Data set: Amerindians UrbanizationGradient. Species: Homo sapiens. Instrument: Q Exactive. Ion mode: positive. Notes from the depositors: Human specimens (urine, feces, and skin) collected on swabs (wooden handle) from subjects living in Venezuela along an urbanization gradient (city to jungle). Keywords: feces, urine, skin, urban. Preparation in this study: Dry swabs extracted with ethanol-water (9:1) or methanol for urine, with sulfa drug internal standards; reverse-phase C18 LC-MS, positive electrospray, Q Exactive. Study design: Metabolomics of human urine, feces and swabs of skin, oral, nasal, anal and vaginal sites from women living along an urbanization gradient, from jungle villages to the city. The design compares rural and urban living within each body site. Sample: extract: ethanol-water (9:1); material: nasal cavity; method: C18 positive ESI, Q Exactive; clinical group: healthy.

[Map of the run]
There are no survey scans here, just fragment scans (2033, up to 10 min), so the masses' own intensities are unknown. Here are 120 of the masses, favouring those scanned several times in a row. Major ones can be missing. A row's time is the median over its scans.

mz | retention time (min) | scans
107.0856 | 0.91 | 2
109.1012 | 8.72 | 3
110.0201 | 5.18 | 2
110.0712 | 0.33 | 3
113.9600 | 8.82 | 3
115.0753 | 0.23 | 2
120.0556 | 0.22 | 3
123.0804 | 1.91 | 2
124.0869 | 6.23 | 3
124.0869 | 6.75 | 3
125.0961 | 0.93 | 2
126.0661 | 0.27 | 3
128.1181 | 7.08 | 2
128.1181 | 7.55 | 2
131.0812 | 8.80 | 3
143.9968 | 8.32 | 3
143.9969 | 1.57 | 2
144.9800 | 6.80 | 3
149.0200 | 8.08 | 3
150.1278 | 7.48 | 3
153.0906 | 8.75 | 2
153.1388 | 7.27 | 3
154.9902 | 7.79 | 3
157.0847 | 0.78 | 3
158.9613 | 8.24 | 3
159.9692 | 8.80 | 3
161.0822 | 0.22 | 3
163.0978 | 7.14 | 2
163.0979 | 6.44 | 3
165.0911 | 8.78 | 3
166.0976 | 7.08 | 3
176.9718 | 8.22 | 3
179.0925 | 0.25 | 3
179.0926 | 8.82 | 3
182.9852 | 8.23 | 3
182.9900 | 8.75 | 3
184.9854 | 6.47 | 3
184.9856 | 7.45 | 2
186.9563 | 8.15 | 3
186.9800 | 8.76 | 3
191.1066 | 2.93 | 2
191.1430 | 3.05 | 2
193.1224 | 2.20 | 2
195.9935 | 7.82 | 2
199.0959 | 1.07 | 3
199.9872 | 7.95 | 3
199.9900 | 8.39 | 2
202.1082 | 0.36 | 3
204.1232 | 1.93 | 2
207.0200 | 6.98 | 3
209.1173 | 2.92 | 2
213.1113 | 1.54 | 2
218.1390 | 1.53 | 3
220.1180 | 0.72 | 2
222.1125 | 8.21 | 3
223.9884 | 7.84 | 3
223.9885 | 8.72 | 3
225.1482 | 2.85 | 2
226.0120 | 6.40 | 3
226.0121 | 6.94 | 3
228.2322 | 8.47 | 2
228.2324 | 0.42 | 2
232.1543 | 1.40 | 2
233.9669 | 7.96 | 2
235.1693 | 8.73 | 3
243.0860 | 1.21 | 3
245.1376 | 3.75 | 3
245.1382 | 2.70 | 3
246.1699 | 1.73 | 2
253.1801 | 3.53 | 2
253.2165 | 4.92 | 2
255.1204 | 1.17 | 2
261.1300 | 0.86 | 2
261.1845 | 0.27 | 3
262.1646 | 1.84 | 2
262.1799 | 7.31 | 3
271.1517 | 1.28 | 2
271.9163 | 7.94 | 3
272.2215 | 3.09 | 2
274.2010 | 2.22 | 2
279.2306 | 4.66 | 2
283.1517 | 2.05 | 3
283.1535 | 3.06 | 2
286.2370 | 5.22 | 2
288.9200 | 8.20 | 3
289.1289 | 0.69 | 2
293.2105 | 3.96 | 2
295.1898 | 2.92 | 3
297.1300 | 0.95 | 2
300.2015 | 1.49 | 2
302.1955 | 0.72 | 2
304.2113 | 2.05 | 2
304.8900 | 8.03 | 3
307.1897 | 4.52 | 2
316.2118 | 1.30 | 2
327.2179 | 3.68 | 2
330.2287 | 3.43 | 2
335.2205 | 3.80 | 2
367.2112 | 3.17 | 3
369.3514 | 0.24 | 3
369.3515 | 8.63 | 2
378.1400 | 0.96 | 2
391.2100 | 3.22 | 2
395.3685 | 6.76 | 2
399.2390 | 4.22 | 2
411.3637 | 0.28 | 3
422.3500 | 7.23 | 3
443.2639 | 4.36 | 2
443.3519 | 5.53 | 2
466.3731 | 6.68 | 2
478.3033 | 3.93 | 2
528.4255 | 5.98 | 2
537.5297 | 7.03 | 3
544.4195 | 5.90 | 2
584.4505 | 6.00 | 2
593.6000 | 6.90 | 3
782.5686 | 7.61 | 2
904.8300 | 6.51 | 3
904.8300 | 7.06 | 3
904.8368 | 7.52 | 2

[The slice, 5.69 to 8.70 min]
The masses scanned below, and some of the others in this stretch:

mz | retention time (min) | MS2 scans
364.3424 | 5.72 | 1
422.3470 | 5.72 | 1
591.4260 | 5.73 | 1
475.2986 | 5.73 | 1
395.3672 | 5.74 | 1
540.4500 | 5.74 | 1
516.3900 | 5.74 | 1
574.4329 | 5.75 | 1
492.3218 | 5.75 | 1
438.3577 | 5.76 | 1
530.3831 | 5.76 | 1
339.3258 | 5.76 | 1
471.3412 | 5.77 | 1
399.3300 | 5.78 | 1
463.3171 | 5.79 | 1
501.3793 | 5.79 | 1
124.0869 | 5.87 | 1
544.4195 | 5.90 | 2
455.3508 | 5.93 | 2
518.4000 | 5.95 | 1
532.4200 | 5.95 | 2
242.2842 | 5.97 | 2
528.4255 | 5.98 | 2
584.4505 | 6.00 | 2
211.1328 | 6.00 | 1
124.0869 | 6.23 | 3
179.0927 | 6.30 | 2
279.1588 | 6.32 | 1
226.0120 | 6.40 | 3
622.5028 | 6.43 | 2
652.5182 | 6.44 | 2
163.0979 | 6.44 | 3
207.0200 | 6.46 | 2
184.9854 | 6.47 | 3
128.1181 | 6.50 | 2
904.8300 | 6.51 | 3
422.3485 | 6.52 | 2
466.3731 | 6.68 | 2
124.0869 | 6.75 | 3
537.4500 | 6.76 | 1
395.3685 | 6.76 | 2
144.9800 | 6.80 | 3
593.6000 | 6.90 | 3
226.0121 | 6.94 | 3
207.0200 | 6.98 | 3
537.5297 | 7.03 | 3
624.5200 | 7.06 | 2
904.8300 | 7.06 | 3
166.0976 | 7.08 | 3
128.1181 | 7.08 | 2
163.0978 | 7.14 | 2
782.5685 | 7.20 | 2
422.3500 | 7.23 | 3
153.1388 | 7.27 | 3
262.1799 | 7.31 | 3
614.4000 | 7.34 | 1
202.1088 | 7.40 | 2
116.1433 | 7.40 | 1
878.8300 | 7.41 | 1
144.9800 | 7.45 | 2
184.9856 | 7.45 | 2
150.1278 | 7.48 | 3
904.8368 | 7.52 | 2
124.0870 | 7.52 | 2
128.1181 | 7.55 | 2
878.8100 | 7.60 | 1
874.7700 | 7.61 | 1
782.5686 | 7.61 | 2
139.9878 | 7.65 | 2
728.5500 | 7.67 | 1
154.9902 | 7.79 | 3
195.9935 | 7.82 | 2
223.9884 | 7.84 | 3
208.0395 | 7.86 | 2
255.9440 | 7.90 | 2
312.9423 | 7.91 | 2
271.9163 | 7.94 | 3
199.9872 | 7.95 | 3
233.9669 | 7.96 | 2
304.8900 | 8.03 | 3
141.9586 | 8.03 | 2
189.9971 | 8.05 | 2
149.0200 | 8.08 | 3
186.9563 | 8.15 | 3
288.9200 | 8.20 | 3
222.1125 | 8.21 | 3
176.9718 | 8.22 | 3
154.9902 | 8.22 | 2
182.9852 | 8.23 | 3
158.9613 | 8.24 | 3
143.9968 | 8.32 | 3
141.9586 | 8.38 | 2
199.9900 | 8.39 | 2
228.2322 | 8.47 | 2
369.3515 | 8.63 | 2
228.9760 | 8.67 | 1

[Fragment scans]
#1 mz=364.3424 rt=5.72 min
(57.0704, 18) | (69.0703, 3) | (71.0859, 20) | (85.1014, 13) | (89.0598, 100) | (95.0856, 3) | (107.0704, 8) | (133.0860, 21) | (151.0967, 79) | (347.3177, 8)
[M+NH4]+ of C20H42O4; a weak lead is 2-[2-(2-tetradecoxyethoxy)ethoxy]ethanol, CCCCCCCCCCCCCCOCCOCCOCCO or something close to it. (p = 0.60).
Peaks: 57.0704 C4H9+ | 71.0859 C5H11+ | 85.1014 C6H13+ | 107.0704 C4H11O3+ | 151.0967 C6H15O4+ | 347.3177 C20H43O4+ loss of NH3

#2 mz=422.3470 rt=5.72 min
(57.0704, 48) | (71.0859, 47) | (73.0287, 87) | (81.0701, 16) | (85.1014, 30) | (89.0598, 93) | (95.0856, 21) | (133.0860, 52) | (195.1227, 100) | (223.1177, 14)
C22H48NO6+; most likely C22H44O6 as [M+NH4]+. No structure assigned. (p = 0.86). Likely class: Carboxylic acids and derivatives. This scan alone may not settle the call.
Peaks: 57.0704 C4H9+ | 71.0859 C5H11+ | 73.0287 C3H5O2+ | 81.0701 C6H9+ | 85.1014 C6H13+ | 95.0856 C7H11+ | 195.1227 C8H19O5+ | 223.1177 C9H19O6+
Ranked candidates for C22H44O6 [M+NH4]+: CCCCCCCCCCCCCOCCOCCOCCOCCOC=O (in silico): 16% | not listed: 84%

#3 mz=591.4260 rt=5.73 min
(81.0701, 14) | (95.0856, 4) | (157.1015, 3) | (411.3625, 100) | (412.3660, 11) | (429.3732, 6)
[M+H]+ of C35H58O7; a weak lead is CCC(CCC(C)C1CCC2C3C(=O)C=C4CC(OC5OC(CO)C(O)C(O)C5O)CCC4(C)C3CCC12C)C(C)C or something close to it. (p = 0.67).
Peaks: 81.0701 C6H9+ | 95.0856 C7H11+ | 411.3625 C29H47O+ | 429.3732 C29H49O2+

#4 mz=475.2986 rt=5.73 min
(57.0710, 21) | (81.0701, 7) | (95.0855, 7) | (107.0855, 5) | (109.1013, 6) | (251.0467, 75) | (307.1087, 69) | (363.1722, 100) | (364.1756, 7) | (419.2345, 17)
[M+H]+ of C28H43O4P; best candidate, uncertain: bis(2,4-ditert-butylphenyl) hydrogen phosphate, CC(C)(C)c1ccc(OP(=O)(O)Oc2ccc(C(C)(C)C)cc2C(C)(C)C)c(C(C)(C)C)c1. (p = 0.56).
Peaks: 81.0701 C6H9+ | 95.0855 C7H11+ | 107.0855 C8H11+ | 109.1013 C8H13+ | 251.0467 C12H12O4P+ | 307.1087 C16H20O4P+ | 363.1722 C20H28O4P+ | 419.2345 C24H36O4P+ loss of C4H8
Ranked candidates for C28H43O4P [M+H]+: bis(2,4-ditert-butylphenyl) hydrogen phosphate, CC(C)(C)c1ccc(OP(=O)(O)Oc2ccc(C(C)(C)C)cc2C(C)(C)C)c(C(C)(C)C)c1: 56% | not listed: 44%

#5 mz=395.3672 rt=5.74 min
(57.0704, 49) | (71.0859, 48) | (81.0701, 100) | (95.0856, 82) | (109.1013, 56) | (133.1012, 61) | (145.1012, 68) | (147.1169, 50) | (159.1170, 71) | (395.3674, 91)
C29H47+; most likely C29H50O2 as [M+H-2H2O]+. No structure assigned. (p = 0.86). Likely class: Steroids and steroid derivatives.
Peaks: 57.0704 C4H9+ | 71.0859 C5H11+ | 81.0701 C6H9+ | 95.0856 C7H11+ | 109.1013 C8H13+ | 145.1012 C11H13+ | 147.1169 C11H15+ | 159.1170 C12H15+ | 395.3674 C29H47+ precursor

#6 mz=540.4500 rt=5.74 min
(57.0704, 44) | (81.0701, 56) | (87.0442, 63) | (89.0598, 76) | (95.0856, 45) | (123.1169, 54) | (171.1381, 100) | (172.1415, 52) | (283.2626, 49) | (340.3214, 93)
Tentative composition C28H62NO8+. (p = 0.82). Likely class: Organooxygen compounds. This scan alone may not settle the call.
Peaks: 57.0704 C4H9+ | 81.0701 C6H9+ | 87.0442 C4H7O2+ | 95.0856 C7H11+ | 123.1169 C9H15+ | 171.1381 C10H19O2+ | 283.2626 C18H35O2+

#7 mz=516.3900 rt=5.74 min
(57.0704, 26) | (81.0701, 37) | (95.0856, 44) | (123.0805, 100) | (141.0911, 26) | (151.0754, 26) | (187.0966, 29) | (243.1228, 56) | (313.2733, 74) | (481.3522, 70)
Tentative composition C28H54NO7+.
Peaks: 57.0704 C4H9+ | 81.0701 C6H9+ | 95.0856 C7H11+ | 141.0911 C8H13O2+ | 151.0754 C9H11O2+ | 187.0966 C9H15O4+ | 243.1228 C12H19O5+ | 313.2733 C19H37O3+ | 481.3522 C28H49O6+ loss of H2O + NH3

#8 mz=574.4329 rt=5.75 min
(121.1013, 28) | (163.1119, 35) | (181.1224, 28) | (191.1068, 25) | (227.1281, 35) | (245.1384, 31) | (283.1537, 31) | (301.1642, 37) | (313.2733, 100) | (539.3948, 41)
Tentative composition C31H60NO8+.
Peaks: 163.1119 C11H15O+ | 181.1224 C11H17O2+ | 191.1068 C12H15O2+ | 227.1281 C12H19O4+ | 245.1384 C12H21O5+ | 283.1537 C15H23O5+ | 301.1642 C15H25O6+ | 313.2733 C19H37O3+ | 539.3948 C31H55O7+ loss of H2O + NH3

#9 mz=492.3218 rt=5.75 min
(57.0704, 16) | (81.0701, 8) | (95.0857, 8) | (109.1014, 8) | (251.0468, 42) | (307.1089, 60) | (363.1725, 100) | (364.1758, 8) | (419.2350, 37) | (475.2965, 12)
[M+NH4]+ of C28H43O4P; best candidate, uncertain: bis(2,4-ditert-butylphenyl) hydrogen phosphate, CC(C)(C)c1ccc(OP(=O)(O)Oc2ccc(C(C)(C)C)cc2C(C)(C)C)c(C(C)(C)C)c1. (p = 0.61).
Peaks: 57.0704 C4H9+ | 81.0701 C6H9+ | 95.0857 C7H11+ | 109.1014 C8H13+ | 251.0468 C12H12O4P+ | 307.1089 C16H20O4P+ | 363.1725 C20H28O4P+ | 419.2350 C24H36O4P+ loss of C4H11N | 475.2965 C28H44O4P+ loss of NH3
Ranked candidates for C28H43O4P [M+NH4]+: bis(2,4-ditert-butylphenyl) hydrogen phosphate, CC(C)(C)c1ccc(OP(=O)(O)Oc2ccc(C(C)(C)C)cc2C(C)(C)C)c(C(C)(C)C)c1: 61% | bis(2,6-ditert-butylphenyl) hydrogen phosphate, CC(C)(C)c1cccc(C(C)(C)C)c1OP(=O)(O)Oc1c(C(C)(C)C)cccc1C(C)(C)C: 4% | bis(3,5-ditert-butylphenyl) hydrogen phosphate, CC(C)(C)c1cc(OP(=O)(O)Oc2cc(C(C)(C)C)cc(C(C)(C)C)c2)cc(C(C)(C)C)c1: 3% | not listed: 32%

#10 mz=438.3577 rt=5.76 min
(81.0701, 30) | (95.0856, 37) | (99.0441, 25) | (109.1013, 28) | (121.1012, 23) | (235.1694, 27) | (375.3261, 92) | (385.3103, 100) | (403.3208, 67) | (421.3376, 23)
C26H48NO4+; most likely C26H44O4 as [M+NH4]+. No structure assigned. This scan alone may not settle the call. (p = 0.91).
Peaks: 81.0701 C6H9+ | 95.0856 C7H11+ | 99.0441 C5H7O2+ | 109.1013 C8H13+ | 235.1694 C15H23O2+ | 375.3261 C25H43O2+ loss of CH5NO2 | 385.3103 C26H41O2+ loss of 2 H2O + NH3 | 403.3208 C26H43O3+ loss of H2O + NH3

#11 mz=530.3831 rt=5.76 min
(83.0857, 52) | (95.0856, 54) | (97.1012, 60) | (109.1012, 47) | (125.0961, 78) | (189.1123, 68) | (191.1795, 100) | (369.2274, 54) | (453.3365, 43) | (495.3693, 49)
The ion is C32H52NO5+. This scan alone may not settle the call. (p = 0.94).
Peaks: 83.0857 C6H11+ | 95.0856 C7H11+ | 97.1012 C7H13+ | 109.1012 C8H13+ | 189.1123 C9H17O4+ | 191.1795 C14H23+ | 453.3365 C30H45O3+ loss of C2H7NO2 | 495.3693 C32H49NO3+•

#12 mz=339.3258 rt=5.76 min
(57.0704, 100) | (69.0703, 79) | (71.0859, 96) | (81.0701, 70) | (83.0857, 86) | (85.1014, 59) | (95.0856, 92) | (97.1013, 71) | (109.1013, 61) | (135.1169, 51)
C22H43O2+; most likely C22H44O3 as [M+H-H2O]+. No structure assigned. (p = 0.83).
Peaks: 57.0704 C4H9+ | 69.0703 C5H9+ | 71.0859 C5H11+ | 81.0701 C6H9+ | 83.0857 C6H11+ | 85.1014 C6H13+ | 95.0856 C7H11+ | 97.1013 C7H13+ | 109.1013 C8H13+ | 135.1169 C10H15+

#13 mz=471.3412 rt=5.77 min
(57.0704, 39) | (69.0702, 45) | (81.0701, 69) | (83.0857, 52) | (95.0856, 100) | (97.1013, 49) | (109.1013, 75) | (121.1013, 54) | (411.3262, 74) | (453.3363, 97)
Low-mass fragments fit 109.1013 C8H13+, 97.1013 C7H13+, 95.0856 C7H11+, 83.0857 C6H11+, 81.0701 C6H9+, 69.0702 C5H9+, 57.0704 C4H9+. No confident formula. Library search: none.

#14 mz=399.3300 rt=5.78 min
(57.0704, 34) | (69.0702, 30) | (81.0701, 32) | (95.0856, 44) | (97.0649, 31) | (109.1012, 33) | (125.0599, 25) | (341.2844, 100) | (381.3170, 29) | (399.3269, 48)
Low-mass fragments fit 125.0599 C7H9O2+, 109.1012 C8H13+, 97.0649 C6H9O+, 95.0856 C7H11+, 81.0701 C6H9+, 69.0702 C5H9+, 57.0704 C4H9+. No confident formula. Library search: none.

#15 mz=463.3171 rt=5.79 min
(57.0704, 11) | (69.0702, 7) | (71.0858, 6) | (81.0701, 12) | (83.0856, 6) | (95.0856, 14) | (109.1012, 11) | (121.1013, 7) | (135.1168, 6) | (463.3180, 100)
C29H44NaO3+; most likely C29H44O3 as [M+Na]+. No structure assigned. This ion alone may not settle the call. (p = 0.78).
Peaks: 57.0704 C4H9+ | 69.0702 C5H9+ | 71.0858 C5H11+ | 81.0701 C6H9+ | 83.0856 C6H11+ | 95.0856 C7H11+ | 109.1012 C8H13+ | 135.1168 C10H15+ | 463.3180 C29H44NaO3+ precursor

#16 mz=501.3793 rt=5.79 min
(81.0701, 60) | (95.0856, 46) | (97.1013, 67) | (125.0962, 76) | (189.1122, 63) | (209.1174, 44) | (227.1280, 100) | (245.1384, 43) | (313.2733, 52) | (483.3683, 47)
Tentative composition C28H53O7+.
Peaks: 81.0701 C6H9+ | 95.0856 C7H11+ | 97.1013 C7H13+ | 189.1122 C9H17O4+ | 209.1174 C12H17O3+ | 227.1280 C12H19O4+ | 245.1384 C12H21O5+ | 313.2733 C19H37O3+ | 483.3683 C28H51O6+ loss of H2O

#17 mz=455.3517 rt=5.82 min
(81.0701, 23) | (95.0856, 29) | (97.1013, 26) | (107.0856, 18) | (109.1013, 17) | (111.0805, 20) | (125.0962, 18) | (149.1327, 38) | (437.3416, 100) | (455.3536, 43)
The ion is C30H47O3+. (p = 1.00).
Peaks: 81.0701 C6H9+ | 95.0856 C7H11+ | 97.1013 C7H13+ | 107.0856 C8H11+ | 109.1013 C8H13+ | 111.0805 C7H11O+ | 149.1327 C11H17+ | 437.3416 C30H45O2+ loss of H2O | 455.3536 C30H47O3+ precursor

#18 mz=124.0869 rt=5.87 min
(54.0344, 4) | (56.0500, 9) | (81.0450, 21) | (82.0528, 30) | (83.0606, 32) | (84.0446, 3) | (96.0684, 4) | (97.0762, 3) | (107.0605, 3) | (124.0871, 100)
The ion is C6H10N3+. (p = 1.00).
Peaks: 54.0344 C3H4N+ loss of C3H6N2 | 56.0500 C3H6N+ loss of C3H4N2 | 81.0450 C4H5N2+ loss of C2H5N | 83.0606 C4H7N2+ loss of C2H3N | 97.0762 C5H9N2+ loss of HCN | 107.0605 C6H7N2+ loss of NH3 | 124.0871 C6H10N3+ precursor

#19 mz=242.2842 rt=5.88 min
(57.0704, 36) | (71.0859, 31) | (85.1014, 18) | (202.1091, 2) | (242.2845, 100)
The ion is C16H36N+. (p = 1.00).
Peaks: 57.0704 C4H9+ | 71.0859 C5H11+ | 85.1014 C6H13+ | 242.2845 C16H36N+ precursor

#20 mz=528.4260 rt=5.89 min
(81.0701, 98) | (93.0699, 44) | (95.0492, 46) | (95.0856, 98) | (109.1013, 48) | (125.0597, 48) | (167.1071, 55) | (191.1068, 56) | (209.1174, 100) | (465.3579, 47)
Tentative composition C30H58NO6+. (p = 0.75).
Peaks: 81.0701 C6H9+ | 93.0699 C7H9+ | 95.0492 C6H7O+ | 95.0856 C7H11+ | 109.1013 C8H13+ | 125.0597 C7H9O2+ | 167.1071 C10H15O2+ | 191.1068 C12H15O2+ | 209.1174 C12H17O3+ | 465.3579 C28H49O5+

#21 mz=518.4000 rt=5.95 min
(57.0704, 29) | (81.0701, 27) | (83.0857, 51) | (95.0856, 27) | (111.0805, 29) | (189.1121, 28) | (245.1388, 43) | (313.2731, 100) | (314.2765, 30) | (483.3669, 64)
Low-mass fragments fit 111.0805 C7H11O+, 95.0856 C7H11+, 83.0857 C6H11+, 81.0701 C6H9+, 57.0704 C4H9+. No confident formula. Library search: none.

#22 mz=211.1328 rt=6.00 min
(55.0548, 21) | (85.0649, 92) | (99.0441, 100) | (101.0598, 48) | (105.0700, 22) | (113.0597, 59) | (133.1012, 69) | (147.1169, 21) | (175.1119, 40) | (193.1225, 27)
The ion is C12H19O3+. (p = 1.00).
Peaks: 55.0548 C4H7+ | 85.0649 C5H9O+ | 99.0441 C5H7O2+ | 101.0598 C5H9O2+ | 105.0700 C8H9+ | 113.0597 C6H9O2+ loss of C6H10O | 147.1169 C11H15+ loss of CH2O2 + H2O | 175.1119 C12H15O+ loss of 2 H2O | 193.1225 C12H17O2+ loss of H2O

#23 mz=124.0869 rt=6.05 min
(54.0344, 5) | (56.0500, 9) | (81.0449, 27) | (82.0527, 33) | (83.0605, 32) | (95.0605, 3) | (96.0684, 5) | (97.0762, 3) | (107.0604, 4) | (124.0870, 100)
The ion is C6H10N3+. (p = 1.00).
Peaks: 54.0344 C3H4N+ loss of C3H6N2 | 56.0500 C3H6N+ loss of C3H4N2 | 81.0449 C4H5N2+ loss of C2H5N | 83.0605 C4H7N2+ loss of C2H3N | 95.0605 C5H7N2+ loss of CH3N | 97.0762 C5H9N2+ loss of HCN | 107.0604 C6H7N2+ loss of NH3 | 124.0870 C6H10N3+ precursor

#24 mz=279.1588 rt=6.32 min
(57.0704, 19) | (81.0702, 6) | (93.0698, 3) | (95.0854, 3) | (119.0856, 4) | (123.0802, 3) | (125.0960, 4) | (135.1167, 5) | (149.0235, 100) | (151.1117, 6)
C16H23O4+; most likely C16H22O4 as [M+H]+. No structure assigned. (p = 0.95). Likely class: Benzene and substituted derivatives.
Peaks: 57.0704 C4H9+ | 81.0702 C6H9+ | 119.0856 C9H11+ | 135.1167 C10H15+ | 149.0235 C8H5O3+ | 151.1117 C10H15O+

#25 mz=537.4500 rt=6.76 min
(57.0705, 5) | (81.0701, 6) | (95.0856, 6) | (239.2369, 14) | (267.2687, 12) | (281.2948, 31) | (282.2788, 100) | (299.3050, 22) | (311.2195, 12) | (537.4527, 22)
Low-mass fragments fit 95.0856 C7H11+, 81.0701 C6H9+. No confident formula. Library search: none.

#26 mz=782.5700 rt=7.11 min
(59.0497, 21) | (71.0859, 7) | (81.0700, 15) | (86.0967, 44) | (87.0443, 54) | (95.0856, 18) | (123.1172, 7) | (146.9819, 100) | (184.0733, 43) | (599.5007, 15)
Tentatively the lipid PC 34:1 (C42H82NO8P, [M+Na]+). (p = 0.57).
Peaks: 59.0497 C3H7O+ | 71.0859 C5H11+ | 81.0700 C6H9+ | 86.0967 C5H12N+ | 87.0443 C4H7O2+ | 95.0856 C7H11+ | 123.1172 C9H15+ | 146.9819 C2H5NaO4P+ | 599.5007 C37H68NaO4+

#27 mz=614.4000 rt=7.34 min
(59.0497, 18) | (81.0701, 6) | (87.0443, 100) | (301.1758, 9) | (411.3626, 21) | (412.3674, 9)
Low-mass fragments fit 87.0443 C4H7O2+, 81.0701 C6H9+, 59.0497 C3H7O+. No confident formula. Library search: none.

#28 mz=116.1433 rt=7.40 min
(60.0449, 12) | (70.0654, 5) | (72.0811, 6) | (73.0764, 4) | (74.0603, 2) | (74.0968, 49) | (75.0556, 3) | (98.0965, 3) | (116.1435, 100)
C7H18N+; most likely C7H17N as [M+H]+. No structure assigned. This scan alone may not settle the call. (p = 0.89).
Peaks: 72.0811 C4H10N+ loss of C3H8 | 74.0968 C4H12N+ loss of C3H6 | 116.1435 C7H18N+ precursor

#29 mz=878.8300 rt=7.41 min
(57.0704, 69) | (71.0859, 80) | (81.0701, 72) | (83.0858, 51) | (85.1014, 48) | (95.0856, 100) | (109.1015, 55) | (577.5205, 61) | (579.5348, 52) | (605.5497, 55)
Low-mass fragments fit 109.1015 C8H13+, 95.0856 C7H11+, 85.1014 C6H13+, 83.0858 C6H11+, 81.0701 C6H9+, 71.0859 C5H11+, 57.0704 C4H9+. No confident formula. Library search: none.

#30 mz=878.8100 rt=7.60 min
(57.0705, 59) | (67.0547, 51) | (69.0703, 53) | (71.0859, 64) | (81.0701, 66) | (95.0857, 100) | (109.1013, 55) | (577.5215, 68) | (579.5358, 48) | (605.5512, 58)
Tentative composition C55H106NO6+.

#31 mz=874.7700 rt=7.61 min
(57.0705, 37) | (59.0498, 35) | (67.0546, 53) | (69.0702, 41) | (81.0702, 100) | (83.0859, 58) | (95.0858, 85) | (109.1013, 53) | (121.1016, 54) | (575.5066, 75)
Low-mass fragments fit 109.1013 C8H13+, 95.0858 C7H11+, 83.0859 C6H11+, 81.0702 C6H9+, 69.0702 C5H9+, 67.0546 C5H7+, 59.0498 C3H7O+, 57.0705 C4H9+. No confident formula. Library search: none.

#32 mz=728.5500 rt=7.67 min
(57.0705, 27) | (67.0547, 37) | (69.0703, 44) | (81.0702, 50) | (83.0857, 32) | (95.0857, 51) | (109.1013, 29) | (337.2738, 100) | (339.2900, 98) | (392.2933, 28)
Low-mass fragments fit 109.1013 C8H13+, 95.0857 C7H11+, 83.0857 C6H11+, 81.0702 C6H9+, 69.0703 C5H9+, 67.0547 C5H7+, 57.0705 C4H9+. No confident formula. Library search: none.

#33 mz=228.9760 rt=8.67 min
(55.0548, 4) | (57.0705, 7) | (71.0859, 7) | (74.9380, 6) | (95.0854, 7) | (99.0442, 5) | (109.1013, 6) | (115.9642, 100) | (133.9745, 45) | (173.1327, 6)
No confident formula. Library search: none.

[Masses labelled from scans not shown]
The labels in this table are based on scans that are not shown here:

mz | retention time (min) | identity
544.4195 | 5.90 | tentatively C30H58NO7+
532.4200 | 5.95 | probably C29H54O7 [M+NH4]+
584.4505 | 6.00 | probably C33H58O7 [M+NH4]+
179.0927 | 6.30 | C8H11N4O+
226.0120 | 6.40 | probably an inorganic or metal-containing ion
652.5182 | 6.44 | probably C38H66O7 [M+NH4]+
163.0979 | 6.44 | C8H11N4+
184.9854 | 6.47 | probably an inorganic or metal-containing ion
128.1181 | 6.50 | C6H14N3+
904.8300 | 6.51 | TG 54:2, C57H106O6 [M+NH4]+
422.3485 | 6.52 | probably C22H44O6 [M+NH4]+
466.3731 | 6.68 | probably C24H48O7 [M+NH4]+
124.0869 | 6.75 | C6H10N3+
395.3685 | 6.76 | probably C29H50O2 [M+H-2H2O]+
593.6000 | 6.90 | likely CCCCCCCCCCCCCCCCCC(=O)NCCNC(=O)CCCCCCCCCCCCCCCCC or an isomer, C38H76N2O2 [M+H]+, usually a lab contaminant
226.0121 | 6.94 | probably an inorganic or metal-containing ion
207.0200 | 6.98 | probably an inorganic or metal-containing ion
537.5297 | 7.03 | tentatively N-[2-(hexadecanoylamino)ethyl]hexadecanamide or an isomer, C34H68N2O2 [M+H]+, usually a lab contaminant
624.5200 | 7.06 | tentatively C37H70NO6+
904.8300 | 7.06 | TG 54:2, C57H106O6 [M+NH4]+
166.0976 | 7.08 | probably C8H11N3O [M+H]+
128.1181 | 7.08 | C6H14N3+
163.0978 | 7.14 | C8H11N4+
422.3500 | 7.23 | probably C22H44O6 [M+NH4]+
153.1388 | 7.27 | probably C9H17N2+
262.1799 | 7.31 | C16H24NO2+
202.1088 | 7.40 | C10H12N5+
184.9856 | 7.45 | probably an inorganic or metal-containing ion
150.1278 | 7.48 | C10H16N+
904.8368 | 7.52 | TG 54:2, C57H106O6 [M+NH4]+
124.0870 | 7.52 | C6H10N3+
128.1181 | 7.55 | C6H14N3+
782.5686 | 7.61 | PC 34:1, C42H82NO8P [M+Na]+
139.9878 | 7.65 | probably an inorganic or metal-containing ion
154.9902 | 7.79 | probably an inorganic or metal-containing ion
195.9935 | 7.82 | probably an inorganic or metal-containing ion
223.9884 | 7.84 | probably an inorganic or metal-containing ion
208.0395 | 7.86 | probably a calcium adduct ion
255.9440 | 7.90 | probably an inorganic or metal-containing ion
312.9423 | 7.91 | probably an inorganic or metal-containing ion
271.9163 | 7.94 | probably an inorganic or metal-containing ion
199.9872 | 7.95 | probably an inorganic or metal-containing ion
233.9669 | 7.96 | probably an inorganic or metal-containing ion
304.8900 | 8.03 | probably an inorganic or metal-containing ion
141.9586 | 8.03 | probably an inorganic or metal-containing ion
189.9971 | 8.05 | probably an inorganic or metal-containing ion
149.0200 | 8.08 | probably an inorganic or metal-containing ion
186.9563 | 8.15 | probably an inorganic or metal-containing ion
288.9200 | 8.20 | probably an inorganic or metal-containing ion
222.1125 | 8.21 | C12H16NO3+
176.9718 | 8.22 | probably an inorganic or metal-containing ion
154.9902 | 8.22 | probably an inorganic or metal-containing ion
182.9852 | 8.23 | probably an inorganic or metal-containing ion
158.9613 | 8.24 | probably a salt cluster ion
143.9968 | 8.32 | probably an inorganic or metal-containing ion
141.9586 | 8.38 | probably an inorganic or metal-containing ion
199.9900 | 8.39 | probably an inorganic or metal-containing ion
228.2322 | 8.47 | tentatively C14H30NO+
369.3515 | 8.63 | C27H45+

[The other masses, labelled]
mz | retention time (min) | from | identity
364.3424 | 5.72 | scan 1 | tentatively 2-[2-(2-tetradecoxyethoxy)ethoxy]ethanol or an isomer, C20H42O4 [M+NH4]+, usually a lab contaminant
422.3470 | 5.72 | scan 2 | probably C22H44O6 [M+NH4]+
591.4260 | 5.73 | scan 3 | tentatively CCC(CCC(C)C1CCC2C3C(=O)C=C4CC(OC5OC(CO)C(O)C(O)C5O)CCC4(C)C3CCC12C)C(C)C or an isomer, C35H58O7 [M+H]+
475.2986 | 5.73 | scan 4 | tentatively bis(2,4-ditert-butylphenyl) hydrogen phosphate, C28H43O4P [M+H]+, usually a lab contaminant
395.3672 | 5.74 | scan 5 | probably C29H50O2 [M+H-2H2O]+
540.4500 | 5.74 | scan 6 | tentatively C28H62NO8+
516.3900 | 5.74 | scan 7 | tentatively C28H54NO7+
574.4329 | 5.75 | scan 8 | tentatively C31H60NO8+
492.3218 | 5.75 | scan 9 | tentatively bis(2,4-ditert-butylphenyl) hydrogen phosphate, C28H43O4P [M+NH4]+, usually a lab contaminant
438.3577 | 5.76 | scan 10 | probably C26H44O4 [M+NH4]+
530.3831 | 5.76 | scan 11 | probably C32H52NO5+
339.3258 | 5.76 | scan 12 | probably C22H44O3 [M+H-H2O]+
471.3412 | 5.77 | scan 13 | unlabelled
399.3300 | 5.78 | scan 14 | unlabelled
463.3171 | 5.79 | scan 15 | probably C29H44O3 [M+Na]+
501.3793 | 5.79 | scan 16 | tentatively C28H53O7+
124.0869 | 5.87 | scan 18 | C6H10N3+
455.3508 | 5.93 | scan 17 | C30H47O3+
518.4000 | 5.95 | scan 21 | unlabelled
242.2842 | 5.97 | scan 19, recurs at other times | C16H36N+ (perhaps background, or a peak's tail)
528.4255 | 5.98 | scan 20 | tentatively C30H58NO6+
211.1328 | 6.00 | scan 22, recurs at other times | C12H19O3+ (perhaps background, or a peak's tail)
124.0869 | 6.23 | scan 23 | C6H10N3+
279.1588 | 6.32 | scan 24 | probably C16H22O4 [M+H]+
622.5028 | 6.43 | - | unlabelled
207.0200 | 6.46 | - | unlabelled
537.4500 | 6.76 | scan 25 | unlabelled
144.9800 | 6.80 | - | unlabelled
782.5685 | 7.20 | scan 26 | tentatively PC 34:1, C42H82NO8P [M+Na]+
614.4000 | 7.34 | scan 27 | unlabelled
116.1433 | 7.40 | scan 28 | probably C7H17N [M+H]+
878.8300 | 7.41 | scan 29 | unlabelled
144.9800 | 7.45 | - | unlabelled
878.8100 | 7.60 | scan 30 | perhaps an isotope peak of C55H106NO6+
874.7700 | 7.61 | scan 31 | unlabelled
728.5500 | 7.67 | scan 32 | unlabelled
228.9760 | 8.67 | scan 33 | unlabelled